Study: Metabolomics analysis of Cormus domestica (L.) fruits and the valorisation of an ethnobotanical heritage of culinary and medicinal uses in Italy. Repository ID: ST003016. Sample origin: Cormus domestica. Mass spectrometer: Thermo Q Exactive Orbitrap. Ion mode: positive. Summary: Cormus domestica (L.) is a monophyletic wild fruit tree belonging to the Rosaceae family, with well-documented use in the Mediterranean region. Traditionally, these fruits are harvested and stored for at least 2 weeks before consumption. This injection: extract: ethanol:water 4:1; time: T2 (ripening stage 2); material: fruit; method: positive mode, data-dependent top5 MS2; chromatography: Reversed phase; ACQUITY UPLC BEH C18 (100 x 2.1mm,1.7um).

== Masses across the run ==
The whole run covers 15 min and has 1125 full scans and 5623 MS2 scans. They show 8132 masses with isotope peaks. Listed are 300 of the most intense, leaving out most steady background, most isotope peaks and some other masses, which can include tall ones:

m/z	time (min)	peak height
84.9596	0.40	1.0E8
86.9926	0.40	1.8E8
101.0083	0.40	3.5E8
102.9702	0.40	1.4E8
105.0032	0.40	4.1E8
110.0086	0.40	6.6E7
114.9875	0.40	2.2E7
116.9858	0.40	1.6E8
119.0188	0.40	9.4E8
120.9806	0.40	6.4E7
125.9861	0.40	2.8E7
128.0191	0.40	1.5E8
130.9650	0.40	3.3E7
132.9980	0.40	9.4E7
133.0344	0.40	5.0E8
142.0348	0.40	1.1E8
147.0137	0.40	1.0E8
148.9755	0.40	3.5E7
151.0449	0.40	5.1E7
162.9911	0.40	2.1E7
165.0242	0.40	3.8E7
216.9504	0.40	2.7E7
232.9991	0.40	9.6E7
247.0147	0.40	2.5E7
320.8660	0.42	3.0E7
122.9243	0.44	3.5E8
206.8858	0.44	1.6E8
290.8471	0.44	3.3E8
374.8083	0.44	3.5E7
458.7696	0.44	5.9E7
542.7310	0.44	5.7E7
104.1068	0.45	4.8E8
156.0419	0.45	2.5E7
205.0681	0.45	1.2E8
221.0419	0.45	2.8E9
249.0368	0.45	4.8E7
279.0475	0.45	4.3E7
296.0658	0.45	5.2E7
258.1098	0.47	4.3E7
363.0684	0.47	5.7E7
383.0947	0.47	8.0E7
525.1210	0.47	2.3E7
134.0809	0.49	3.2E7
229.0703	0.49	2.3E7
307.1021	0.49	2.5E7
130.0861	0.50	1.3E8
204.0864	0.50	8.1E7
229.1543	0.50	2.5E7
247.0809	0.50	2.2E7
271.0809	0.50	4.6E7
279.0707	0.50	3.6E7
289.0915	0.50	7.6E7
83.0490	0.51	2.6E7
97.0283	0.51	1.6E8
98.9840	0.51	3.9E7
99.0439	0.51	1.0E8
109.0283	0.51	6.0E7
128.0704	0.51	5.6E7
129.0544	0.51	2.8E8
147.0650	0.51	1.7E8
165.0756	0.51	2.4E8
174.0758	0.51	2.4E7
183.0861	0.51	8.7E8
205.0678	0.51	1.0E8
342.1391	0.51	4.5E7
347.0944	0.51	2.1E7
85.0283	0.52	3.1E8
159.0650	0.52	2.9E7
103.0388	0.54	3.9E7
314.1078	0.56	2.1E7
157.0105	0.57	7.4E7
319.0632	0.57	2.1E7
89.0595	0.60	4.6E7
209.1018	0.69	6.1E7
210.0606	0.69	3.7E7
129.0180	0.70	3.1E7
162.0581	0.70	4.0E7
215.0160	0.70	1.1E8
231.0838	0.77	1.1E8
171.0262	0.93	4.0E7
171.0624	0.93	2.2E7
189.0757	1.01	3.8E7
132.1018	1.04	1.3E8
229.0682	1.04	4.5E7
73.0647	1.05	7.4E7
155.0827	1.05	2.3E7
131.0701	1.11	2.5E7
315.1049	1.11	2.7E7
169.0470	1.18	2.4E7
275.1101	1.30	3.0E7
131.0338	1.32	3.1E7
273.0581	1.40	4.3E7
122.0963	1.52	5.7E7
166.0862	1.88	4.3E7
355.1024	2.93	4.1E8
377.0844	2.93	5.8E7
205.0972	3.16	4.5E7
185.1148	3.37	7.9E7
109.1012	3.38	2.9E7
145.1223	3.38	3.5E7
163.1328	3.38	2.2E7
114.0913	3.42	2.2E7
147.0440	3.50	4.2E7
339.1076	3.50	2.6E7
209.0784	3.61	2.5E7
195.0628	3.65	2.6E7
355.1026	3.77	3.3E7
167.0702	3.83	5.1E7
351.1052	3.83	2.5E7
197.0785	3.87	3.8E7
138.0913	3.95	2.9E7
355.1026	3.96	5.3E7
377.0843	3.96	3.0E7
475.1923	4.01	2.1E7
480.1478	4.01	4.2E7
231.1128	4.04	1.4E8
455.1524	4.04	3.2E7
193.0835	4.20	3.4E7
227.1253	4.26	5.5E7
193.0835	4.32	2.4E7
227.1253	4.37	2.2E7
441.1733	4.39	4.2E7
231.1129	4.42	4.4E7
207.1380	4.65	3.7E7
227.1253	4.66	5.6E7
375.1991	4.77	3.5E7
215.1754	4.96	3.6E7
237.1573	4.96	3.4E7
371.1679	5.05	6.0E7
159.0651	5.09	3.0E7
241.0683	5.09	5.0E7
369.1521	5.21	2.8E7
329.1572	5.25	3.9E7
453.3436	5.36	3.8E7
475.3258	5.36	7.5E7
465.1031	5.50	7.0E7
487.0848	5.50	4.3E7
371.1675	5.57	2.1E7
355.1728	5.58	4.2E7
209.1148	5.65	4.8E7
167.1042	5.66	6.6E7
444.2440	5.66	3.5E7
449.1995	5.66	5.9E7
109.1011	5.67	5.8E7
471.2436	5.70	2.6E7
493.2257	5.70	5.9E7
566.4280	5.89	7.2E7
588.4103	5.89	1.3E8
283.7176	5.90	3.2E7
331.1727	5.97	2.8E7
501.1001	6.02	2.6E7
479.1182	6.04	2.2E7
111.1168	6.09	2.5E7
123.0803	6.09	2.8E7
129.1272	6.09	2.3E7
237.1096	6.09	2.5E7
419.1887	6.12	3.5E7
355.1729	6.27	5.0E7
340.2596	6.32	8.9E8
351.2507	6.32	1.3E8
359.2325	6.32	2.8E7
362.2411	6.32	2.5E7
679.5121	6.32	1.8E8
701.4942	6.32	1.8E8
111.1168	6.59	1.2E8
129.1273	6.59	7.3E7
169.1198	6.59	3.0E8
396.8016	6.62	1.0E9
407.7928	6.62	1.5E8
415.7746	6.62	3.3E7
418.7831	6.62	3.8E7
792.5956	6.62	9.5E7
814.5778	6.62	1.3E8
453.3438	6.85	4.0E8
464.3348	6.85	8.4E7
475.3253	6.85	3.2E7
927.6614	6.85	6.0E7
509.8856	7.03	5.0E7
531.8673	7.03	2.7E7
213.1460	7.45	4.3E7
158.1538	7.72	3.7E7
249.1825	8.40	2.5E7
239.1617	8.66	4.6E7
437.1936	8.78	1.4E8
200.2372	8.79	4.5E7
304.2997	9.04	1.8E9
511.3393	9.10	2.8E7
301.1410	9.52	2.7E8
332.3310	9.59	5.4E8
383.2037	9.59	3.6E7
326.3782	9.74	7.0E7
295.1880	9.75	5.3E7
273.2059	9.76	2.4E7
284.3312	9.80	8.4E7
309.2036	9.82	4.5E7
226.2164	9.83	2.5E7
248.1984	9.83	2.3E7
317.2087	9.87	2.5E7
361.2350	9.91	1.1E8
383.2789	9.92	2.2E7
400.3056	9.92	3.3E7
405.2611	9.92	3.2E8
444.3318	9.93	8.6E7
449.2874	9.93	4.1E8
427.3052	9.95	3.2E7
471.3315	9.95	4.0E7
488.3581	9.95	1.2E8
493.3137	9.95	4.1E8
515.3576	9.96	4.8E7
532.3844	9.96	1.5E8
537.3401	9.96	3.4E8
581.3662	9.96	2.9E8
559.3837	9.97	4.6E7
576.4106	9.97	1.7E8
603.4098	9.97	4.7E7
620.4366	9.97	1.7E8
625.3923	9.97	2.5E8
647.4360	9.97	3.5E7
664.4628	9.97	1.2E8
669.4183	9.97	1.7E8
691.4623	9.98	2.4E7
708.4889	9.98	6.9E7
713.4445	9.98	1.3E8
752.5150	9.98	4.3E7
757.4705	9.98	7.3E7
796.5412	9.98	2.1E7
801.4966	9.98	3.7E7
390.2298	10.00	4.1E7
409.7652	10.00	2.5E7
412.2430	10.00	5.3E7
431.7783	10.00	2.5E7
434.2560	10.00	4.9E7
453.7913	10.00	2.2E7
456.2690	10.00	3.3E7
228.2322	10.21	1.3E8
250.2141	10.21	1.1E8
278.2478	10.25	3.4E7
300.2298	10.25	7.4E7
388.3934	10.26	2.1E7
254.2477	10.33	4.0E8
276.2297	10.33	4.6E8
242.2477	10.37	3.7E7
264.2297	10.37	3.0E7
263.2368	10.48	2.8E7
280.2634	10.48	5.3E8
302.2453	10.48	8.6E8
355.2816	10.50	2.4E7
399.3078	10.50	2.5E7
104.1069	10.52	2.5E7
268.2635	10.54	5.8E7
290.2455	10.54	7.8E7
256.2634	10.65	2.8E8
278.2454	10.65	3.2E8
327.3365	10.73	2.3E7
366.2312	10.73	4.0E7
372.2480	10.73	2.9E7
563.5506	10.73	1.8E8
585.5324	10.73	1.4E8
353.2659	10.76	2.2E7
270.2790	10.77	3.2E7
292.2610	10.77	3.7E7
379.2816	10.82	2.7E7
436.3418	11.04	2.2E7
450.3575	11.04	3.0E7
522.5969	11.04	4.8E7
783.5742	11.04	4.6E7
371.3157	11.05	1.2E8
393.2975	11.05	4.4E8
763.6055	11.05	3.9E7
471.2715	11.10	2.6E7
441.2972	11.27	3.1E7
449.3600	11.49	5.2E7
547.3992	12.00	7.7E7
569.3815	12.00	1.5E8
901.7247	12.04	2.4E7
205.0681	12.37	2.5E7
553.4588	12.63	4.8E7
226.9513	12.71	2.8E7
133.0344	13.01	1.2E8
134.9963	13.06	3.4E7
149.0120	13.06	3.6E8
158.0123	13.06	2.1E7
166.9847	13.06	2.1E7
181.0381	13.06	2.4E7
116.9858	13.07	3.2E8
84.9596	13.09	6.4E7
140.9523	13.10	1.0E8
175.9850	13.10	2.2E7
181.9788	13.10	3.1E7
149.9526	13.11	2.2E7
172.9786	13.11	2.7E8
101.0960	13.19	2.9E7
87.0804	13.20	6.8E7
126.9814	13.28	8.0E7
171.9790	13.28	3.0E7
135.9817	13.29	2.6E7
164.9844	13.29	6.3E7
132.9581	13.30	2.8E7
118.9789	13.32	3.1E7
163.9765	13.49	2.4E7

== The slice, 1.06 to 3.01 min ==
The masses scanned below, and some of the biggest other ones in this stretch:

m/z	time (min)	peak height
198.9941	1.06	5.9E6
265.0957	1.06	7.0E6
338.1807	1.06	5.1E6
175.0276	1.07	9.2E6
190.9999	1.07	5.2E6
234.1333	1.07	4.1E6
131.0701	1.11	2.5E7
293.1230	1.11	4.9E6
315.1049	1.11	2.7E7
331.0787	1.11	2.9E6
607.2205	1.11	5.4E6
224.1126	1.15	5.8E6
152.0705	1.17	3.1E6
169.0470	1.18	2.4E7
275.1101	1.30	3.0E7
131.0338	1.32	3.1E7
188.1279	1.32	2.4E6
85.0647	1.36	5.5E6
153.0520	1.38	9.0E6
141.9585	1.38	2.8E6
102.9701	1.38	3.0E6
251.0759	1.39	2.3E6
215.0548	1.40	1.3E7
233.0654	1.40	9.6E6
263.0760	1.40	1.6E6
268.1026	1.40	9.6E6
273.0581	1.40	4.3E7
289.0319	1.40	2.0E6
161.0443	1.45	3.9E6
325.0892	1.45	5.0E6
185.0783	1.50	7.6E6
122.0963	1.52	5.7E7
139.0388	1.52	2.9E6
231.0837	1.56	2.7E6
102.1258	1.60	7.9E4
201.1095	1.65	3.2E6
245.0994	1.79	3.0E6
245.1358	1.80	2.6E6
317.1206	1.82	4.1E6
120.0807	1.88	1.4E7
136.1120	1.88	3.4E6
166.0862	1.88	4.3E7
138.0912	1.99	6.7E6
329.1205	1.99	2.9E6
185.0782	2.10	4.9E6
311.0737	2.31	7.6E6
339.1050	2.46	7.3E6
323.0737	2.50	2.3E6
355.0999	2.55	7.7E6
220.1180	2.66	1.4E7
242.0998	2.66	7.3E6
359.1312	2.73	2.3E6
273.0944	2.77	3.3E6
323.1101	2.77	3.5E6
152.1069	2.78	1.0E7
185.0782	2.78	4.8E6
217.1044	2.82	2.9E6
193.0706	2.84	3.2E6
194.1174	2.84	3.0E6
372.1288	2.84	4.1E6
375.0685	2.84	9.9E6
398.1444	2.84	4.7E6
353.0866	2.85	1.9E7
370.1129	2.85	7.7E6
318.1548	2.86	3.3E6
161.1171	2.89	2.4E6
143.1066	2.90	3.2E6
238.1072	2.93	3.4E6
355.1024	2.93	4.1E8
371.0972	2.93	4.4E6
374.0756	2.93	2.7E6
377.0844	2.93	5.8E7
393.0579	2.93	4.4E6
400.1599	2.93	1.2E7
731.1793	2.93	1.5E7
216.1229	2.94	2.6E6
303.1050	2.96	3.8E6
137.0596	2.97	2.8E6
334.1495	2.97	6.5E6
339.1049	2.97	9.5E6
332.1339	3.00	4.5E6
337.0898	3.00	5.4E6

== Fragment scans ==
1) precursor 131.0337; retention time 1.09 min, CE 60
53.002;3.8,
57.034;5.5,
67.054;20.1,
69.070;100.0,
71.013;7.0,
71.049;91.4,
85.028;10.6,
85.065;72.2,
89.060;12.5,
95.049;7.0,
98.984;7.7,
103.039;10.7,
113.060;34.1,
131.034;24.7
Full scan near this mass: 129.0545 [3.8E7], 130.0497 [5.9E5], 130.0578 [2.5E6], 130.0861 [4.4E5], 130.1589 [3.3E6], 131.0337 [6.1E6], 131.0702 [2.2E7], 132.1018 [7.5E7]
C5H7O4+; most likely C5H6O4 as [M+H]+. No structure assigned. Some main peaks are unassigned, so the spectrum may be mixed. The spectrum may be mixed.

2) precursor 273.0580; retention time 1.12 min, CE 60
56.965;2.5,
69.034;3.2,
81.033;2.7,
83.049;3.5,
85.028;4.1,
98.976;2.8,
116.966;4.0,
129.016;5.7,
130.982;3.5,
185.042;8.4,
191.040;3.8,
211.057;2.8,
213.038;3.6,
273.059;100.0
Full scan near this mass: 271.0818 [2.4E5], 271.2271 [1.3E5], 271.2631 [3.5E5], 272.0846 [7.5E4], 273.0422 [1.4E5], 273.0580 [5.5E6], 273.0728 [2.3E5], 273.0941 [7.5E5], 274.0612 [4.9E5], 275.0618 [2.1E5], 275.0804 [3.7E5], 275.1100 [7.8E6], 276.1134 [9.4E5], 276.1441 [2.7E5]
C9H14NaO8+; most likely C9H14O8 as [M+Na]+. No structure assigned.
Possible structures for C9H14O8 [M+Na]+ (probability):
  4,6-O-[(1R)-1-carboxyethylidene]-galactose, CC1(C(=O)O)OCC2OC(O)C(O)C(O)C2O1 (0.09)
  3,4-O-[(1S)-1-carboxyethylidene]-galactose, CC1(C(=O)O)OC2C(CO)OC(O)C(O)C2O1 (0.07)
  CC1(C(=O)O)OC2C(O)OC(CO)C(O)C2O1 (0.03)
  other (0.81)
Peak formulas, by exact mass:
  m/z 69.034 C4H5O+
  m/z 81.033 C5H5O+
  m/z 83.049 C5H7O+
  m/z 85.028 C4H5O2+
  m/z 129.016 C3H6NaO4+
  m/z 185.042 C6H10NaO5+ loss of C3H4O3
  m/z 211.057 C8H12NaO5+ loss of CH2O3
  m/z 213.038 C7H10NaO6+ loss of C2H4O2
  m/z 273.059 precursor

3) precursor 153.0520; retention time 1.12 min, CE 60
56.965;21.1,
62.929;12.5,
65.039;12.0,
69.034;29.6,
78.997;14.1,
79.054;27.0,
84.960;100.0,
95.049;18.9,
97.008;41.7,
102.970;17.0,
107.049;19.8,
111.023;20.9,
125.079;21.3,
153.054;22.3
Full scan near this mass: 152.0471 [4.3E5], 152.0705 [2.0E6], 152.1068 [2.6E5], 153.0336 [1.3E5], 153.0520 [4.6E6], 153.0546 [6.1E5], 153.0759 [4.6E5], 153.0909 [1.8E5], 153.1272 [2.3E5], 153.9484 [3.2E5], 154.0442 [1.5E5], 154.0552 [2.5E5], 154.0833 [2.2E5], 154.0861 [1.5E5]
The ion is C6H10NaO3+. Another ion of the same compound would help confirm this. Some main peaks are unassigned, so the spectrum may be mixed.

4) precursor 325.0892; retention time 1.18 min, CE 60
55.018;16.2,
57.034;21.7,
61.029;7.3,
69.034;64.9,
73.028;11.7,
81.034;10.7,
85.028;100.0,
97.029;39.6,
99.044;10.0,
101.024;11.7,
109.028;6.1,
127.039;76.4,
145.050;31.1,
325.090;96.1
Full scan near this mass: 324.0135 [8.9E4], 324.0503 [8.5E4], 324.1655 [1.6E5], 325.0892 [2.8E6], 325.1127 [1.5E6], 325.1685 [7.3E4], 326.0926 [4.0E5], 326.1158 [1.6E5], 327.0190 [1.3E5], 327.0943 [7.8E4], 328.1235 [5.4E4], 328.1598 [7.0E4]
C13H18NaO8+; most likely C13H18O8 as [M+Na]+. No structure assigned. Class: Organooxygen compounds.
Peak formulas, by exact mass:
  m/z 55.018 C3H3O+
  m/z 57.034 C3H5O+
  m/z 61.029 C2H5O2+
  m/z 69.034 C4H5O+
  m/z 73.028 C3H5O2+
  m/z 81.034 C5H5O+
  m/z 85.028 C4H5O2+
  m/z 97.029 C5H5O2+
  m/z 99.044 C5H7O2+
  m/z 101.024 C4H5O3+
  m/z 109.028 C6H5O2+
  m/z 127.039 C6H7O3+
  m/z 145.050 C6H9O4+
  m/z 325.090 precursor

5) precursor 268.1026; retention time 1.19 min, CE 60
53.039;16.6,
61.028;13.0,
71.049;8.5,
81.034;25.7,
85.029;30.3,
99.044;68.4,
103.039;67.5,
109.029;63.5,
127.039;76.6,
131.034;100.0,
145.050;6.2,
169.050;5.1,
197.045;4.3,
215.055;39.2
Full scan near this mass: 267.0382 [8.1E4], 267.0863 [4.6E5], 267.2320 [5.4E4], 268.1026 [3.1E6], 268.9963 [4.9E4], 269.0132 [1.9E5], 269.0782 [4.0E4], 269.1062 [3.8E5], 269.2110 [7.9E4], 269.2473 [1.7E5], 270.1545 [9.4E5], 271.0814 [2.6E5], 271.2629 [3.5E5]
Appears at about the same time as scan 2, and the two masses fit one molecule, C9H14O8, as [M+Na]+ there and [M+NH4]+ here. That would make the ion C9H18NO8+.
Peak formulas, by exact mass:
  m/z 53.039 C4H5+
  m/z 61.028 C2H5O2+
  m/z 71.049 C4H7O+
  m/z 81.034 C5H5O+
  m/z 85.029 C4H5O2+
  m/z 99.044 C5H7O2+
  m/z 103.039 C4H7O3+
  m/z 109.029 C6H5O2+
  m/z 127.039 C6H7O3+
  m/z 131.034 C5H7O4+
  m/z 145.050 C6H9O4+
  m/z 169.050 C8H9O4+
  m/z 197.045 C9H9O5+
  m/z 215.055 C9H11O6+ loss of 2 H2O + NH3

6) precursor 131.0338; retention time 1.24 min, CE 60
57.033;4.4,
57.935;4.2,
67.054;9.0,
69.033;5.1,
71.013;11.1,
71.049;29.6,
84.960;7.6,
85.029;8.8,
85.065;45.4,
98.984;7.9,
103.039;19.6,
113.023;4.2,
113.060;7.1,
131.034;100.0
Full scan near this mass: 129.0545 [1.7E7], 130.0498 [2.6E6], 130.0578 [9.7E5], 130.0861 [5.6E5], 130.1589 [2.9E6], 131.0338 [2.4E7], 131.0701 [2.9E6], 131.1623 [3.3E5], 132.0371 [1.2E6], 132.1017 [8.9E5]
C5H7O4+; most likely C5H6O4 as [M+H]+. No structure assigned.

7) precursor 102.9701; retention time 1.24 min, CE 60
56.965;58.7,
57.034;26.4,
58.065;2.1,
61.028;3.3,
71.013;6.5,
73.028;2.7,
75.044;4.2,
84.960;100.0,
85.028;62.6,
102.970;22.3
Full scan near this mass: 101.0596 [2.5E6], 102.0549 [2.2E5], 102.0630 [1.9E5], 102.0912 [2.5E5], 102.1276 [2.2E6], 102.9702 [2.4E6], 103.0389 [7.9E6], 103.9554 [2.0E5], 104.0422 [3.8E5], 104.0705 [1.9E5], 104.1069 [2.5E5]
Reads as inorganic or metal-containing ion. The spectrum may be mixed.

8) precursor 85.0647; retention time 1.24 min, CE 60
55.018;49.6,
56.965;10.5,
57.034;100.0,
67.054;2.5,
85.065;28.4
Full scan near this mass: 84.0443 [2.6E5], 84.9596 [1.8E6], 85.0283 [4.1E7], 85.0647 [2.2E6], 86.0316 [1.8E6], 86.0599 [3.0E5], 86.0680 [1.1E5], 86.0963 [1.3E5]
C5H9O+; most likely C5H8O as [M+H]+. No structure assigned. The spectrum may be mixed.
Peak formulas, by exact mass:
  m/z 55.018 C3H3O+ loss of C2H6
  m/z 57.034 C3H5O+ loss of C2H4
  m/z 85.065 precursor

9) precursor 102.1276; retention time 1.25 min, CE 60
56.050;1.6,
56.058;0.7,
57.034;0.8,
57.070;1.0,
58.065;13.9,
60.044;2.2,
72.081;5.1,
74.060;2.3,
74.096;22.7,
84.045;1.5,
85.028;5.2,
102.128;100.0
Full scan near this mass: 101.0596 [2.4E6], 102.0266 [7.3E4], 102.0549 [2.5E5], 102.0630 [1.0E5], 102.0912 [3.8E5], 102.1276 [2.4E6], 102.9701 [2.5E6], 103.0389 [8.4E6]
C6H16N+; most likely C6H15N as [M+H]+. No structure assigned. Class: Organonitrogen compounds.
Possible structures for C6H15N [M+H]+ (probability):
  Triethylamine, CCN(CC)CC (0.56)
  other (0.44)
Peak formulas, by exact mass:
  m/z 57.070 C4H9+ loss of C2H7N
  m/z 58.065 C3H8N+ loss of C3H8
  m/z 72.081 C4H10N+ loss of C2H6
  m/z 74.096 C4H12N+ loss of C2H4
  m/z 102.128 precursor

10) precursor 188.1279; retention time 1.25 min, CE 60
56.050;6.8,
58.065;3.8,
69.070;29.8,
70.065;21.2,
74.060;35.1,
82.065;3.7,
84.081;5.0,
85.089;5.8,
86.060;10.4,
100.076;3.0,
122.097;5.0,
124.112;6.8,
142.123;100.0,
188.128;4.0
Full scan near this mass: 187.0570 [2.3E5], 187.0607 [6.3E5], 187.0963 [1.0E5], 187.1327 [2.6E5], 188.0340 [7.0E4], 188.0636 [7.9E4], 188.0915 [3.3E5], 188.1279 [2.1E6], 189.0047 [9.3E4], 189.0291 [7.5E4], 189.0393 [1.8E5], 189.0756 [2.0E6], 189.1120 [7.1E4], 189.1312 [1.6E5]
[M+H]+ of C9H17NO3; probably 4-methyl-2-(2-oxopropylamino)pentanoic acid, CC(=O)CNC(CC(C)C)C(=O)O or a near isomer. Class: Carboxylic acids and derivatives.
Peak formulas, by exact mass:
  m/z 56.050 C3H6N+
  m/z 69.070 C5H9+
  m/z 70.065 C4H8N+
  m/z 74.060 C3H8NO+
  m/z 84.081 C5H10N+
  m/z 86.060 C4H8NO+
  m/z 122.097 C8H12N+
  m/z 124.112 C8H14N+ loss of CH2O2 + H2O
  m/z 142.123 C8H16NO+ loss of CH2O2
  m/z 188.128 precursor

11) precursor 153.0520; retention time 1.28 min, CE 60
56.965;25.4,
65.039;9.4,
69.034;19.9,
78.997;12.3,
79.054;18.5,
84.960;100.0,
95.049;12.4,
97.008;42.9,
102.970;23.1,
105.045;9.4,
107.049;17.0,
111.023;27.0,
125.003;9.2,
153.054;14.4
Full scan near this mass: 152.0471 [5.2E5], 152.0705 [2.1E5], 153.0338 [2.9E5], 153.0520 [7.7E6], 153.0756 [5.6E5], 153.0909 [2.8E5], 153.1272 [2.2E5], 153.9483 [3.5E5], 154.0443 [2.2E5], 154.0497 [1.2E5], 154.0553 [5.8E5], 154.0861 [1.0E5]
The ion is C6H10NaO3+. Another ion of the same compound would help confirm this. Some main peaks are unassigned, so the spectrum may be mixed.

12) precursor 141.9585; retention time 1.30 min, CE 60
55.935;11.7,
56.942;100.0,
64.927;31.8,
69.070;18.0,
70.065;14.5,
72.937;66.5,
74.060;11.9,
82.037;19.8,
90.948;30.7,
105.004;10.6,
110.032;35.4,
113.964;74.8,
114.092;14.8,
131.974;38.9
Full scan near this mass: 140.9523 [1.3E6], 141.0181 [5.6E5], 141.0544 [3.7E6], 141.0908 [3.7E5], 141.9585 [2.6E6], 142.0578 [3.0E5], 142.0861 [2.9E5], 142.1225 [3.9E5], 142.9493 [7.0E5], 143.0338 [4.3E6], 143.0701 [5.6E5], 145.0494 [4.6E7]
Reads as inorganic or metal-containing ion.

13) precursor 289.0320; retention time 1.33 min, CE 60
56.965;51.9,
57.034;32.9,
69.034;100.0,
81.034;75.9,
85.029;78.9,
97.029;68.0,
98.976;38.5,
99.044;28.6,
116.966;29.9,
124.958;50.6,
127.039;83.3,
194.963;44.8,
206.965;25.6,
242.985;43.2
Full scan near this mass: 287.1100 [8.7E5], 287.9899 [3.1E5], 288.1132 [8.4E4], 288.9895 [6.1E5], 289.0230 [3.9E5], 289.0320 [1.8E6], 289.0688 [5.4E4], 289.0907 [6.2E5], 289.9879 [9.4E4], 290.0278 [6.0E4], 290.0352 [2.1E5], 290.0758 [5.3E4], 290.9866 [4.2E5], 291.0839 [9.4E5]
This mass peaks at the same time as that of scan 2, and together they fit one molecule, C9H14O8, as [M+Na]+ there and [M+K]+ here. The ion is then C9H14KO8+.
Peak formulas, by exact mass:
  m/z 57.034 C3H5O+
  m/z 69.034 C4H5O+
  m/z 81.034 C5H5O+
  m/z 85.029 C4H5O2+
  m/z 97.029 C5H5O2+
  m/z 99.044 C5H7O2+
  m/z 127.039 C6H7O3+

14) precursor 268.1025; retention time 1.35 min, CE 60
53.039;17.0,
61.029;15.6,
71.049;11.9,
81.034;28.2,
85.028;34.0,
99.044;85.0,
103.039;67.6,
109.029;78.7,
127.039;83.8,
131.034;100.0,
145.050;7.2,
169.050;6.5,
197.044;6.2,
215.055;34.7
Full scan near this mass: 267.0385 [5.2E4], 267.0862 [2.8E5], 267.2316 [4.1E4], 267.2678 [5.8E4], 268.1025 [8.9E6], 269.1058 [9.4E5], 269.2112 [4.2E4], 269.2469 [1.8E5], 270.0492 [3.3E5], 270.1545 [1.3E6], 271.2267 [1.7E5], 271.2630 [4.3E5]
This mass peaks at the same time as that of scan 2, and together they fit one molecule, C9H14O8, as [M+Na]+ there and [M+NH4]+ here. That would make the ion C9H18NO8+.
Peak formulas, by exact mass:
  m/z 53.039 C4H5+
  m/z 61.029 C2H5O2+
  m/z 71.049 C4H7O+
  m/z 81.034 C5H5O+
  m/z 85.028 C4H5O2+
  m/z 99.044 C5H7O2+
  m/z 103.039 C4H7O3+
  m/z 109.029 C6H5O2+
  m/z 127.039 C6H7O3+
  m/z 131.034 C5H7O4+
  m/z 145.050 C6H9O4+
  m/z 169.050 C8H9O4+
  m/z 197.044 C9H9O5+
  m/z 215.055 C9H11O6+ loss of 2 H2O + NH3

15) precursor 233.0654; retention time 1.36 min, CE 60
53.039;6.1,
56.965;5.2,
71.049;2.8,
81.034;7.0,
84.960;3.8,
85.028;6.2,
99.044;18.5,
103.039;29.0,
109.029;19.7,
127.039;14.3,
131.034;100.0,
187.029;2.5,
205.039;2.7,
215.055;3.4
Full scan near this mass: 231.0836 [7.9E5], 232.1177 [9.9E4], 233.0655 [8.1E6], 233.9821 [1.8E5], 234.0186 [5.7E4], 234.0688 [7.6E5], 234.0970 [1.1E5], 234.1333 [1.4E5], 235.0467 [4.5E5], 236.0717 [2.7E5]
The ion is C9H13O7+.
Peak formulas, by exact mass:
  m/z 53.039 C4H5+
  m/z 81.034 C5H5O+
  m/z 85.028 C4H5O2+
  m/z 99.044 C5H7O2+
  m/z 103.039 C4H7O3+
  m/z 109.029 C6H5O2+
  m/z 127.039 C6H7O3+
  m/z 131.034 C5H7O4+

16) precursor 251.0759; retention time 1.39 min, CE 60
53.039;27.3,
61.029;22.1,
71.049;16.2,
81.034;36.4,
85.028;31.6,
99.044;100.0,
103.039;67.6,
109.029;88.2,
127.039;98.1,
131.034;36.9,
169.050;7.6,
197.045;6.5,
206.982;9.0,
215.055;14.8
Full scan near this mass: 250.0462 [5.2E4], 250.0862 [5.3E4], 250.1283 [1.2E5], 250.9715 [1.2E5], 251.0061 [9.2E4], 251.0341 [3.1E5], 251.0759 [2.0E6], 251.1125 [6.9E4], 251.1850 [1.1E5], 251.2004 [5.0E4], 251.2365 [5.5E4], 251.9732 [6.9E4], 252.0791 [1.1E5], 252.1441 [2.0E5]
This mass peaks at the same time as that of scan 2, and together they fit one molecule, C9H14O8, as [M+Na]+ there and [M+H]+ here. So this ion is probably C9H15O8+.
Peak formulas, by exact mass:
  m/z 53.039 C4H5+
  m/z 61.029 C2H5O2+
  m/z 71.049 C4H7O+
  m/z 81.034 C5H5O+
  m/z 85.028 C4H5O2+
  m/z 99.044 C5H7O2+
  m/z 103.039 C4H7O3+
  m/z 109.029 C6H5O2+
  m/z 127.039 C6H7O3+
  m/z 131.034 C5H7O4+
  m/z 169.050 C8H9O4+
  m/z 197.045 C9H9O5+ loss of 3 H2O
  m/z 215.055 C9H11O6+ loss of 2 H2O

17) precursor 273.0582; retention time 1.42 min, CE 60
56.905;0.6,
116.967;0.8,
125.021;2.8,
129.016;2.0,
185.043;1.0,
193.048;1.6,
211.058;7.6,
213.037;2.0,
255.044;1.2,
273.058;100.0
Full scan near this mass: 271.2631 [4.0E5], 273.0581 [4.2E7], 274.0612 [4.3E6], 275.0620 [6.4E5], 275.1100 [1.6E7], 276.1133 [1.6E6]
C9H14NaO8+; most likely C9H14O8 as [M+Na]+. No structure assigned.
Peak formulas, by exact mass:
  m/z 125.021 C4H6NaO3+
  m/z 129.016 C3H6NaO4+
  m/z 185.043 C6H10NaO5+ loss of C3H4O3
  m/z 193.048 C8H10NaO4+ loss of CH4O4
  m/z 211.058 C8H12NaO5+ loss of CH2O3
  m/z 213.037 C7H10NaO6+ loss of C2H4O2
  m/z 273.058 precursor

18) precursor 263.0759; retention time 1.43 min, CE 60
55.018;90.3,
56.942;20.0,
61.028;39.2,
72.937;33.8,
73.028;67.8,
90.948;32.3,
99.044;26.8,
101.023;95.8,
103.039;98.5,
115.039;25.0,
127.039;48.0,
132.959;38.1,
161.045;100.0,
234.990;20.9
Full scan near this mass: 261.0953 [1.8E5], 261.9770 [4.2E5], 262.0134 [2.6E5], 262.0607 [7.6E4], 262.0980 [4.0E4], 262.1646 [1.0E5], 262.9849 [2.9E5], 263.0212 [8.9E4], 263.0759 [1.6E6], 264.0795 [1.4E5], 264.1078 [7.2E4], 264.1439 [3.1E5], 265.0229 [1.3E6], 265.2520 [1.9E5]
Tentative composition C10H15O8+.
Possible structures for C10H14O8 [M+H]+ (probability):
  OC1=C2OCC3OC(OCC(O2)C1O)C(O)C3O (0.14)
  succinyl lactate, CC(O)C(=O)OC(=O)CCC(=O)OC(=O)C(C)O (0.06)
  other (0.80)
Peak formulas, by exact mass:
  m/z 55.018 C3H3O+
  m/z 61.028 C2H5O2+
  m/z 73.028 C3H5O2+
  m/z 99.044 C5H7O2+
  m/z 101.023 C4H5O3+
  m/z 103.039 C4H7O3+
  m/z 115.039 C5H7O3+
  m/z 127.039 C6H7O3+
  m/z 161.045 C6H9O5+

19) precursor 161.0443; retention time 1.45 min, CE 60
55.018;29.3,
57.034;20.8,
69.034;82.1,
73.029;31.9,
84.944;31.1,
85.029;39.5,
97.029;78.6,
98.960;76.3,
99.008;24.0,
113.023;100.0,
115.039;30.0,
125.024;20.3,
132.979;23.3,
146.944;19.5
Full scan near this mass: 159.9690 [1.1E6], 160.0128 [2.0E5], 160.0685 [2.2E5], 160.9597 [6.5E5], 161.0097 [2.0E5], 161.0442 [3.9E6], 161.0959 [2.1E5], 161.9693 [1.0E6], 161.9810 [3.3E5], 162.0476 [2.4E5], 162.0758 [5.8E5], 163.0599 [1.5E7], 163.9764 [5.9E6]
The ion is C6H9O5+.
Peak formulas, by exact mass:
  m/z 55.018 C3H3O+
  m/z 57.034 C3H5O+
  m/z 69.034 C4H5O+ loss of C2H4O4
  m/z 73.029 C3H5O2+ loss of C3H4O3
  m/z 85.029 C4H5O2+ loss of C2H4O3
  m/z 97.029 C5H5O2+ loss of CH2O2 + H2O
  m/z 99.008 C4H3O3+ loss of C2H6O2
  m/z 113.023 C5H5O3+ loss of CH4O2
  m/z 115.039 C5H7O3+ loss of CH2O2
  m/z 125.024 C6H5O3+ loss of 2 H2O

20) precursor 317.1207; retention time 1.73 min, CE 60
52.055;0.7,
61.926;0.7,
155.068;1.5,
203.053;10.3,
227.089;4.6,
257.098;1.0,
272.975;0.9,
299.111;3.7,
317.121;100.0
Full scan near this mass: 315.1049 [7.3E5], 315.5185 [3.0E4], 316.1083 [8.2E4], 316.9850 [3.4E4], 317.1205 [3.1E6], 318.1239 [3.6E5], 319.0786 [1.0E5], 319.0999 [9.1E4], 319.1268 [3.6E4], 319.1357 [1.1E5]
C12H22NaO8+; most likely C12H22O8 as [M+Na]+. No structure assigned.
Peak formulas, by exact mass:
  m/z 155.068 C6H12NaO3+
  m/z 203.053 C6H12NaO6+
  m/z 227.089 C9H16NaO5+ loss of C3H6O3
  m/z 299.111 C12H20NaO7+ loss of H2O
  m/z 317.121 precursor

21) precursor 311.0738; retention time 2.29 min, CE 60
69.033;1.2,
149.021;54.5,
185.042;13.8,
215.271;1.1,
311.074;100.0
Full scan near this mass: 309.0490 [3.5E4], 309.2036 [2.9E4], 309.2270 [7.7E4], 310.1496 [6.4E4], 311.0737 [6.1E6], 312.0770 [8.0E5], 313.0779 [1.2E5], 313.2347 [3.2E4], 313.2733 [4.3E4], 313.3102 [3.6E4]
C12H16NaO8+; most likely C12H16O8 as [M+Na]+. No structure assigned. Class: Organooxygen compounds.
Possible structures for C12H16O8 [M+Na]+ (probability):
  Cc1occc(=O)c1OC1OC(CO)C(O)C(O)C1O (0.11)
  other (0.89)
Peak formulas, by exact mass:
  m/z 149.021 C6H6NaO3+
  m/z 185.042 C6H10NaO5+
  m/z 311.074 precursor

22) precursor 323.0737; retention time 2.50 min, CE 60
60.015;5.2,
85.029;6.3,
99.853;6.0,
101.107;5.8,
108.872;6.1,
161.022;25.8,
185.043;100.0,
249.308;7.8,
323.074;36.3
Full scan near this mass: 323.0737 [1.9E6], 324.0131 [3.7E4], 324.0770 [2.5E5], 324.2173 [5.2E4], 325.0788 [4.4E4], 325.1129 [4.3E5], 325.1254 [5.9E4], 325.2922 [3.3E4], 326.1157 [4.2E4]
C13H16NaO8+; most likely C13H16O8 as [M+Na]+. No structure assigned.
Possible structures for C13H16O8 [M+Na]+ (probability):
  1-(4-Hydroxybenzoyl)glucose, O=C(OC1OC(CO)C(O)C(O)C1O)c1ccc(O)cc1 (0.04)
  Benzoic acid + 1O, O-Hex, O=C(O)c1ccccc1OC1OC(CO)C(O)C(O)C1O (0.04)
  glucosyl salicylate, O=C(OC1OC(CO)C(O)C(O)C1O)c1ccccc1O (0.03)
  other (0.89)
Peak formulas, by exact mass:
  m/z 85.029 C4H5O2+
  m/z 161.022 C7H6NaO3+
  m/z 185.043 C6H10NaO5+
  m/z 323.074 precursor

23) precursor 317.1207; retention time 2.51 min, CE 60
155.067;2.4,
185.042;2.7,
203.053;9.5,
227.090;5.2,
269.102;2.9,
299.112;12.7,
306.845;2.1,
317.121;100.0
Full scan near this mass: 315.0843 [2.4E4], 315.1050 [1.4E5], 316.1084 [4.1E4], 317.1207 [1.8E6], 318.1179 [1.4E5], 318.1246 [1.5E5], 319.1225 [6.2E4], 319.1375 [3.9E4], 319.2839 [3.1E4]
C12H22NaO8+; most likely C12H22O8 as [M+Na]+. No structure assigned.
Peak formulas, by exact mass:
  m/z 155.067 C6H12NaO3+
  m/z 185.042 C6H10NaO5+
  m/z 203.053 C6H12NaO6+
  m/z 227.090 C9H16NaO5+ loss of C3H6O3
  m/z 317.121 precursor

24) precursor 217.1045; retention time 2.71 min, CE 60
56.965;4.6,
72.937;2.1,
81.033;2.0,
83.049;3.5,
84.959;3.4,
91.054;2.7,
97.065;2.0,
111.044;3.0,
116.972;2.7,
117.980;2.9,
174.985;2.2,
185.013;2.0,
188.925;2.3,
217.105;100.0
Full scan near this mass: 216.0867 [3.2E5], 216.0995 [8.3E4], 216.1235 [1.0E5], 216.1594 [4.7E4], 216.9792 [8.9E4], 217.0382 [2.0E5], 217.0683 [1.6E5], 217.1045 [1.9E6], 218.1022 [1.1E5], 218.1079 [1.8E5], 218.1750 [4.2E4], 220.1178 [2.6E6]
Small ions: 91.054 C7H7+. Commonly read as 91.054 (benzyl or tropylium), though other structures fit.

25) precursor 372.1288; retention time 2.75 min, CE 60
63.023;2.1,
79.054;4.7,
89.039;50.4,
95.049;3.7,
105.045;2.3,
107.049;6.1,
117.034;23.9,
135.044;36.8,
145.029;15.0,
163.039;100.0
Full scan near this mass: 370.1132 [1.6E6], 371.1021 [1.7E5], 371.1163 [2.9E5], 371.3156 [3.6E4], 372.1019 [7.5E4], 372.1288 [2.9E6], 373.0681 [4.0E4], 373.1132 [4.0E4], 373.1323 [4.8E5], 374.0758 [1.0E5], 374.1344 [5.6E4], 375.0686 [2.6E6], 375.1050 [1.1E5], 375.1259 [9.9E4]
C16H22NO9+; most likely C16H18O9 as [M+NH4]+. No structure assigned. Class: Cinnamic acids and derivatives.
Possible structures for C16H18O9 [M+NH4]+ (probability):
  Chlorogenic Acid, O=C(C=Cc1ccc(O)c(O)c1)OC1CC(O)(C(=O)O)CC(O)C1O (0.10)
  other (0.90)
Peak formulas, by exact mass:
  m/z 79.054 C6H7+
  m/z 89.039 C7H5+
  m/z 107.049 C7H7O+
  m/z 117.034 C8H5O+
  m/z 135.044 C8H7O2+
  m/z 145.029 C9H5O2+
  m/z 163.039 C9H7O3+

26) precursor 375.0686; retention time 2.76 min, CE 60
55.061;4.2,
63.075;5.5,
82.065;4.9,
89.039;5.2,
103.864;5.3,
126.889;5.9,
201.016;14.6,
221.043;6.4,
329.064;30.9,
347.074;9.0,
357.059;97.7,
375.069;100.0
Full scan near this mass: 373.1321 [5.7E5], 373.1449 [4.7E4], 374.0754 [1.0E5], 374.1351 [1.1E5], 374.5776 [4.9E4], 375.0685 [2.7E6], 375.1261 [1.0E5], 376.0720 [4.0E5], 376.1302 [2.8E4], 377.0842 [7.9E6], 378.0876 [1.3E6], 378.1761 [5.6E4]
C16H16NaO9+; most likely C16H16O9 as [M+Na]+. No structure assigned.
Possible structures for C16H16O9 [M+Na]+ (probability):
  Chlorogenoquinone (Not validated), O=C(C=CC1=CC(=O)C(=O)C=C1)OC1CC(O)(C(=O)O)CC(O)C1O (0.36)
  other (0.64)
Peak formulas, by exact mass:
  m/z 89.039 C7H5+
  m/z 201.016 C9H6NaO4+
  m/z 221.043 C9H10NaO5+
  m/z 329.064 C15H14NaO7+ loss of CH2O2
  m/z 347.074 C15H16NaO8+ loss of CO
  m/z 357.059 C16H14NaO8+ loss of H2O
  m/z 375.069 precursor

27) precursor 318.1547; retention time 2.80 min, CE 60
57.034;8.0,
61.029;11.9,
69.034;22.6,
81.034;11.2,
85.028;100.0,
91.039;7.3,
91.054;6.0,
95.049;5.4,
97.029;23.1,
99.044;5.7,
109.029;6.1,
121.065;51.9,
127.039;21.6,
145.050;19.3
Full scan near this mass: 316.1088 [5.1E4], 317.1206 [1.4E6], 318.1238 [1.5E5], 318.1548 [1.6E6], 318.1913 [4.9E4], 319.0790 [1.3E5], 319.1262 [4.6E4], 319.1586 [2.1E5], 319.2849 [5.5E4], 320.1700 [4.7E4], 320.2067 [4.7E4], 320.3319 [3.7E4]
[M+NH4]+ of Salidroside (C14H20O7); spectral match. c1(O)ccc(CCOC2OC(CO)C(O)C(O)C2O)cc1 Alternative with the same formula: 2-[4-(2-hydroxyethyl)phenoxy]-6-(hydroxymethyl)oxane-3,4,5-triol (OCCc1ccc(OC2OC(CO)C(O)C(O)C2O)cc1). Belongs to Organic oxygen compounds > Organooxygen compounds.
Peak formulas, by exact mass:
  m/z 57.034 C3H5O+
  m/z 61.029 C2H5O2+
  m/z 69.034 C4H5O+
  m/z 81.034 C5H5O+
  m/z 85.028 C4H5O2+
  m/z 91.039 C3H7O3+
  m/z 97.029 C5H5O2+
  m/z 99.044 C5H7O2+
  m/z 109.029 C6H5O2+
  m/z 121.065 C8H9O+
  m/z 127.039 C6H7O3+
  m/z 145.050 C6H9O4+

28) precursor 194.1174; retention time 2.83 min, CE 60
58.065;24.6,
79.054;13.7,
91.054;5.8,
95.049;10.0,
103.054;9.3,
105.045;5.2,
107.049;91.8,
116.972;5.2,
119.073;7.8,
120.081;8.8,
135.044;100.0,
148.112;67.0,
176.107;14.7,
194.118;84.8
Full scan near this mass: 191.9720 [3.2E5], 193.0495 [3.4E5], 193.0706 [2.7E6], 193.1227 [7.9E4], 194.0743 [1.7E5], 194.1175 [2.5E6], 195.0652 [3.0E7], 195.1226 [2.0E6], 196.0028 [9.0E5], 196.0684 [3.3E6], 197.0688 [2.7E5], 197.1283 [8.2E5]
C11H15NO2, [M+H]+: CCCNC(C(=O)O)c1ccccc1 or an isomer (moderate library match).
Peak formulas, by exact mass:
  m/z 58.065 C3H8N+
  m/z 79.054 C6H7+
  m/z 95.049 C6H7O+ loss of C5H9NO
  m/z 107.049 C7H7O+ loss of C4H9NO
  m/z 135.044 C8H7O2+ loss of C3H9N
  m/z 148.112 C10H14N+ loss of CH2O2
  m/z 194.118 precursor

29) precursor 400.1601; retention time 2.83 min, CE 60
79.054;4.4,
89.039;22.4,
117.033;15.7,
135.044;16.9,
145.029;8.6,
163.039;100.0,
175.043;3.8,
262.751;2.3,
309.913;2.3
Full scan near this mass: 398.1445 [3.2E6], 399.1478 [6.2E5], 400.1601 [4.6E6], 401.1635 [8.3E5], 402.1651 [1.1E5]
C18H26NO9+; most likely C18H22O9 as [M+NH4]+. No structure assigned. Class: Cinnamic acids and derivatives.
Possible structures for C18H22O9 [M+NH4]+ (probability):
  Ethyl chlorogenate, CCOC(=O)C1(O)CC(O)C(O)C(OC(=O)C=Cc2ccc(O)c(O)c2)C1 (0.17)
  CC1(C)OCC(C(CC(O)C(=O)O)OC(=O)C=Cc2ccc(O)c(O)c2)O1 (0.04)
  CCOC(=O)OC1(OC(=O)C=Cc2ccc(O)c(O)c2)CCC(O)(O)CC1 (0.04)
  Ethyl 4-O-caffeoylquinate, CCOC(=O)C1(O)CC(O)C(OC(=O)C=Cc2ccc(O)c(O)c2)C(O)C1 (0.03)
  other (0.72)
Peak formulas, by exact mass:
  m/z 79.054 C6H7+
  m/z 89.039 C7H5+
  m/z 117.033 C8H5O+
  m/z 135.044 C8H7O2+
  m/z 145.029 C9H5O2+
  m/z 163.039 C9H7O3+

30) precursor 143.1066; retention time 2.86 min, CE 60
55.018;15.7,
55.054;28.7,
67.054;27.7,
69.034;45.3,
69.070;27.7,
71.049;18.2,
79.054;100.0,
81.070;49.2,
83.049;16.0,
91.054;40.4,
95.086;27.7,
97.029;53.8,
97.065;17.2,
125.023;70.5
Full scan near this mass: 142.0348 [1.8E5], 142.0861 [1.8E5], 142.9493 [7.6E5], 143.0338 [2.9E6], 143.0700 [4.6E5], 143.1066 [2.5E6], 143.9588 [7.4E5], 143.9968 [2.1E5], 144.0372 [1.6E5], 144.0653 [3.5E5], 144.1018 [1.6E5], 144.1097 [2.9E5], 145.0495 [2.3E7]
C8H15O2+; most likely C8H14O2 as [M+H]+. No structure assigned.
Peak formulas, by exact mass:
  m/z 55.018 C3H3O+ loss of C5H12O
  m/z 55.054 C4H7+ loss of C4H8O2
  m/z 67.054 C5H7+ loss of C3H8O2
  m/z 69.034 C4H5O+ loss of C4H10O
  m/z 69.070 C5H9+ loss of C3H6O2
  m/z 71.049 C4H7O+ loss of C4H8O
  m/z 79.054 C6H7+
  m/z 81.070 C6H9+ loss of C2H6O2
  m/z 83.049 C5H7O+ loss of C3H8O
  m/z 91.054 C7H7+
  m/z 95.086 C7H11+ loss of CH4O2
  m/z 97.065 C6H9O+ loss of C2H6O

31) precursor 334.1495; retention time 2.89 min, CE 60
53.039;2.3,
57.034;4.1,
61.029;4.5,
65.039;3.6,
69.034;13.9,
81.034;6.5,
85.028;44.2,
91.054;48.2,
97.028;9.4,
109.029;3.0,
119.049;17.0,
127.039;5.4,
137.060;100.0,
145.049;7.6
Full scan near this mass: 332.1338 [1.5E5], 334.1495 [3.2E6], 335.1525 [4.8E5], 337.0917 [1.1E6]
C14H24NO8+; most likely C14H20O8 as [M+NH4]+. No structure assigned. Class: Organooxygen compounds.
Possible structures for C14H20O8 [M+NH4]+ (probability):
  2-Hydroxy-4-(2-hydroxyethyl)phenyl-beta-D-glucopyranoside, OCCc1ccc(OC2OC(CO)C(O)C(O)C2O)c(O)c1 (0.20)
  Cimidahurinine, OCCc1ccc(O)c(OC2OC(CO)C(O)C(O)C2O)c1 (0.09)
  other (0.71)
Peak formulas, by exact mass:
  m/z 57.034 C3H5O+
  m/z 61.029 C2H5O2+
  m/z 69.034 C4H5O+
  m/z 81.034 C5H5O+
  m/z 85.028 C4H5O2+
  m/z 91.054 C7H7+
  m/z 97.028 C5H5O2+
  m/z 119.049 C8H7O+
  m/z 127.039 C6H7O3+
  m/z 137.060 C8H9O2+
  m/z 145.049 C6H9O4+

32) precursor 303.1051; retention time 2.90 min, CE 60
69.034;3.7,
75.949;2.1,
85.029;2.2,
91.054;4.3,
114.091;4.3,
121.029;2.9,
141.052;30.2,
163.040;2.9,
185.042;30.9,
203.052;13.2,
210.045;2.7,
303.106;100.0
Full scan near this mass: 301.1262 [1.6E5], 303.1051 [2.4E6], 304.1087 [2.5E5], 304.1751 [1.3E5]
C11H20NaO8+; most likely C11H20O8 as [M+Na]+. No structure assigned.
Peak formulas, by exact mass:
  m/z 69.034 C4H5O+
  m/z 85.029 C4H5O2+
  m/z 91.054 C7H7+
  m/z 121.029 C7H5O2+
  m/z 141.052 C5H10NaO3+
  m/z 163.040 C9H7O3+
  m/z 185.042 C6H10NaO5+
  m/z 203.052 C6H12NaO6+
  m/z 303.106 precursor

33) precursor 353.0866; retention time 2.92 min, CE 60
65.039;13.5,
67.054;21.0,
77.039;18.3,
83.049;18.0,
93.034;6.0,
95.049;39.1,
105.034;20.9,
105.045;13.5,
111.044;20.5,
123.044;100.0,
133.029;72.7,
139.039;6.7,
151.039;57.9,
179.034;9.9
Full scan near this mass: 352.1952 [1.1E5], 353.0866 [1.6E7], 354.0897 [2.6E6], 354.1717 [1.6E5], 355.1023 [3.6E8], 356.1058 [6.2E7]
Appears at about the same time as scan 26, and the two masses fit one molecule, C16H16O9, as [M+Na]+ there and [M+H]+ here. Tentatively Chlorogenoquinone (Not validated), O=C(C=CC1=CC(=O)C(=O)C=C1)OC1CC(O)(C(=O)O)CC(O)C1O or a related isomer (C16H16O9, [M+H]+).
Possible structures for C16H16O9 [M+H]+ (probability):
  Chlorogenoquinone (Not validated), O=C(C=CC1=CC(=O)C(=O)C=C1)OC1CC(O)(C(=O)O)CC(O)C1O (0.30)
  other (0.70)
Peak formulas, by exact mass:
  m/z 65.039 C5H5+
  m/z 67.054 C5H7+
  m/z 77.039 C6H5+
  m/z 83.049 C5H7O+
  m/z 93.034 C6H5O+
  m/z 95.049 C6H7O+
  m/z 105.034 C7H5O+
  m/z 111.044 C6H7O2+
  m/z 123.044 C7H7O2+
  m/z 133.029 C8H5O2+
  m/z 139.039 C7H7O3+
  m/z 151.039 C8H7O3+
  m/z 179.034 C9H7O4+

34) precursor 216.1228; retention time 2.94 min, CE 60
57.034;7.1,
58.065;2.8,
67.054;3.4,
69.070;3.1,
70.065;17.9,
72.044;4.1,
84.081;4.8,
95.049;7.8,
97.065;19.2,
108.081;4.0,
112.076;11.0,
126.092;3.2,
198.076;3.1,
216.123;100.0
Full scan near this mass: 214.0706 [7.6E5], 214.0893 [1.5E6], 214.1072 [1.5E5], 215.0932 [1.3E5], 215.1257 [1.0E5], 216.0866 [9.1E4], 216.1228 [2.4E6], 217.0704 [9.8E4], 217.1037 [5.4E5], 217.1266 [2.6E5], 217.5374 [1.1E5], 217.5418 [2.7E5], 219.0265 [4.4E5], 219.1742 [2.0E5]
C10H18NO4+; most likely C10H17NO4 as [M+H]+. No structure assigned.
Peak formulas, by exact mass:
  m/z 57.034 C3H5O+
  m/z 58.065 C3H8N+
  m/z 67.054 C5H7+
  m/z 69.070 C5H9+
  m/z 70.065 C4H8N+
  m/z 72.044 C3H6NO+
  m/z 84.081 C5H10N+
  m/z 95.049 C6H7O+
  m/z 97.065 C6H9O+
  m/z 108.081 C7H10N+
  m/z 112.076 C6H10NO+
  m/z 126.092 C7H12NO+ loss of C3H6O3
  m/z 216.123 precursor

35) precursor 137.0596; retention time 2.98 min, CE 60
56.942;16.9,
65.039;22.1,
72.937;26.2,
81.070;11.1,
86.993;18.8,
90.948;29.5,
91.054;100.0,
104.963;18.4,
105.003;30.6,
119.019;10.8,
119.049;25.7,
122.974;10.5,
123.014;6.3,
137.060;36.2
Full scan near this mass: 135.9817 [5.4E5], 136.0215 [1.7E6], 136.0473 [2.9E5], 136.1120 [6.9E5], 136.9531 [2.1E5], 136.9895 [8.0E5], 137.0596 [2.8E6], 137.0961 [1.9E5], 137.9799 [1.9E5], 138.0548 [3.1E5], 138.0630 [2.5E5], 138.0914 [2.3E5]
C8H9O2+; most likely C8H8O2 as [M+H]+. No structure assigned.

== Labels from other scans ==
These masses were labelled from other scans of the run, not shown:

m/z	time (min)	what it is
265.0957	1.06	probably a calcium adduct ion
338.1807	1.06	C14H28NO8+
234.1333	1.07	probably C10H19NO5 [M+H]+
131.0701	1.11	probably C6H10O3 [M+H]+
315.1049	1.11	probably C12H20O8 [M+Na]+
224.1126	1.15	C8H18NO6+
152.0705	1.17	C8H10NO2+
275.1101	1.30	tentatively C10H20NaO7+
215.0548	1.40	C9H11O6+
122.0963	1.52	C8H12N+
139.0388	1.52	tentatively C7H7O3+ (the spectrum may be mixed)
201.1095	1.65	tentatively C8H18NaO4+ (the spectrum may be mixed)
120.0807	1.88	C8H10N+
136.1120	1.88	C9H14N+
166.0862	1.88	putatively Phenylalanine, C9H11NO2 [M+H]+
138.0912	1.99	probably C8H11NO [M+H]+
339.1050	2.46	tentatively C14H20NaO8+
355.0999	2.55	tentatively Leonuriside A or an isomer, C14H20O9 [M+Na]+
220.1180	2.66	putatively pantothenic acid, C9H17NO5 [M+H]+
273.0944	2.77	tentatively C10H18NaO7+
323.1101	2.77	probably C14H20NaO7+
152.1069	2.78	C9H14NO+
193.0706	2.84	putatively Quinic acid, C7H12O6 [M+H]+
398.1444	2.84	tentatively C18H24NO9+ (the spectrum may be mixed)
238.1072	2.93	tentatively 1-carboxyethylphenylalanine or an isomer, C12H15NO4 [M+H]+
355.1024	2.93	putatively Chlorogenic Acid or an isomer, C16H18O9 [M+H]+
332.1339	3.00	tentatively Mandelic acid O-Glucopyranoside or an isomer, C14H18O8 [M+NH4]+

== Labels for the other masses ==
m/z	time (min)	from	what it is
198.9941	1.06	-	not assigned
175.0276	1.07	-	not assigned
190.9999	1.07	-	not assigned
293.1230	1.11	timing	probably [M+H]+ of the molecule that gives 315.1049 (C12H20O8)
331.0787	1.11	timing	probably [M+K]+ of the molecule that gives 315.1049 (C12H20O8)
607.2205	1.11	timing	probably [2M+Na]+ of the molecule that gives 315.1049 (C12H20O8)
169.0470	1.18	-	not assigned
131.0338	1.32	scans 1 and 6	probably C5H6O4 [M+H]+ (the spectrum may be mixed)
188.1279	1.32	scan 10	likely 4-methyl-2-(2-oxopropylamino)pentanoic acid or an isomer, C9H17NO3 [M+H]+
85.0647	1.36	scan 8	probably C5H8O [M+H]+ (the spectrum may be mixed)
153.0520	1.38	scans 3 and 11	probably C6H10NaO3+ (the spectrum may be mixed)
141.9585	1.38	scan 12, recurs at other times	probably an inorganic or metal-containing ion (perhaps background, or a peak's tail)
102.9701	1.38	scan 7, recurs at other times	probably an inorganic or metal-containing ion (perhaps background, or a peak's tail)
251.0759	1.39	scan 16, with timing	probably [M+H]+ of the molecule that gives 273.0581 (C9H14O8)
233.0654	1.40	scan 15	C9H13O7+
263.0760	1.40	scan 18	tentatively C10H15O8+
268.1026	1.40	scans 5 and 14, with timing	probably [M+NH4]+ of the molecule that gives 273.0581 (C9H14O8)
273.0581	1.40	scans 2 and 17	probably C9H14O8 [M+Na]+
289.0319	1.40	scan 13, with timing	probably [M+K]+ of the molecule that gives 273.0581 (C9H14O8)
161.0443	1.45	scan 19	C6H9O5+
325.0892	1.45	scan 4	probably C13H18O8 [M+Na]+
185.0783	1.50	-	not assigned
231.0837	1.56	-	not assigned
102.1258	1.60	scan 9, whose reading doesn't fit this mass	not assigned
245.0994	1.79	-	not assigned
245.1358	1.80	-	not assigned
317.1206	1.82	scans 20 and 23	probably C12H22O8 [M+Na]+
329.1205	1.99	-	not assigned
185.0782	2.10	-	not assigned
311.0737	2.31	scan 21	probably C12H16O8 [M+Na]+
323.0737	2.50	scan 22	probably C13H16O8 [M+Na]+
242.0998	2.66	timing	probably [M+Na]+ of the molecule that gives 220.1180 (putatively pantothenic acid)
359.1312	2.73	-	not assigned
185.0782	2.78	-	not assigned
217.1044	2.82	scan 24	not assigned
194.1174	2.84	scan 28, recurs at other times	tentatively CCCNC(C(=O)O)c1ccccc1 or an isomer, C11H15NO2 [M+H]+ (perhaps background, or a peak's tail)
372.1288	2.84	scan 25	probably C16H18O9 [M+NH4]+
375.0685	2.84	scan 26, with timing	probably [M+Na]+ of the molecule that gives 353.0866 (tentatively Chlorogenoquinone (Not validated) or an isomer)
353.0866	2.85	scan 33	tentatively Chlorogenoquinone (Not validated) or an isomer, C16H16O9 [M+H]+
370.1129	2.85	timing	probably [M+NH4]+ of the molecule that gives 353.0866 (tentatively Chlorogenoquinone (Not validated) or an isomer)
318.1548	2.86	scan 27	putatively Salidroside or an isomer, C14H20O7 [M+NH4]+
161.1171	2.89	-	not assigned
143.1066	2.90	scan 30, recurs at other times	probably C8H14O2 [M+H]+ (perhaps background, or a peak's tail)
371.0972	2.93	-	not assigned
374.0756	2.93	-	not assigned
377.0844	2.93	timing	probably [M+Na]+ of the molecule that gives 355.1024 (putatively Chlorogenic Acid or an isomer)
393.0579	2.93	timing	probably [M+K]+ of the molecule that gives 355.1024 (putatively Chlorogenic Acid or an isomer)
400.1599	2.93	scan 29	probably C18H22O9 [M+NH4]+
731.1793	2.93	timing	probably [2M+Na]+ of the molecule that gives 355.1024 (putatively Chlorogenic Acid or an isomer)
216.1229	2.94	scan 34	probably C10H17NO4 [M+H]+
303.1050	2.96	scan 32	probably C11H20O8 [M+Na]+
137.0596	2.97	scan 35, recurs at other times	probably C8H8O2 [M+H]+ (perhaps background, or a peak's tail)
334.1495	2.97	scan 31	probably C14H20O8 [M+NH4]+
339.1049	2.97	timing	probably [M+Na]+ of the molecule that gives 334.1495 (C14H20O8)
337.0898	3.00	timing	probably [M+Na]+ of the molecule that gives 332.1339 (tentatively Mandelic acid O-Glucopyranoside or an isomer)

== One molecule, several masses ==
- At 1.11 min, 4 masses probably come from one molecule, C12H20O8: 315.1049 [M+Na]+, 293.1230 [M+H]+, 331.0787 [M+K]+ and 607.2205 [2M+Na]+.
- At 1.40 min, 4 masses probably come from one molecule, C9H14O8: 273.0581 [M+Na]+, 251.0759 [M+H]+, 268.1026 [M+NH4]+ and 289.0319 [M+K]+.
- At 2.66 min, 2 masses probably come from one molecule, putatively pantothenic acid (C9H17NO5): 220.1180 [M+H]+ and 242.0998 [M+Na]+.
- At 2.85 min, 3 masses probably come from one molecule, tentatively Chlorogenoquinone (Not validated) or an isomer (C16H16O9): 353.0866 [M+H]+, 375.0685 [M+Na]+ and 370.1129 [M+NH4]+.
- At 2.93 min, 4 masses probably come from one molecule, putatively Chlorogenic Acid or an isomer (C16H18O9): 355.1024 [M+H]+, 377.0844 [M+Na]+, 393.0579 [M+K]+ and 731.1793 [2M+Na]+.
- At 2.97 min, 2 masses probably come from one molecule, C14H20O8: 334.1495 [M+NH4]+ and 339.1049 [M+Na]+.
- At 3.00 min, 2 masses probably come from one molecule, tentatively Mandelic acid O-Glucopyranoside or an isomer (C14H18O8): 332.1339 [M+NH4]+ and 337.0898 [M+Na]+.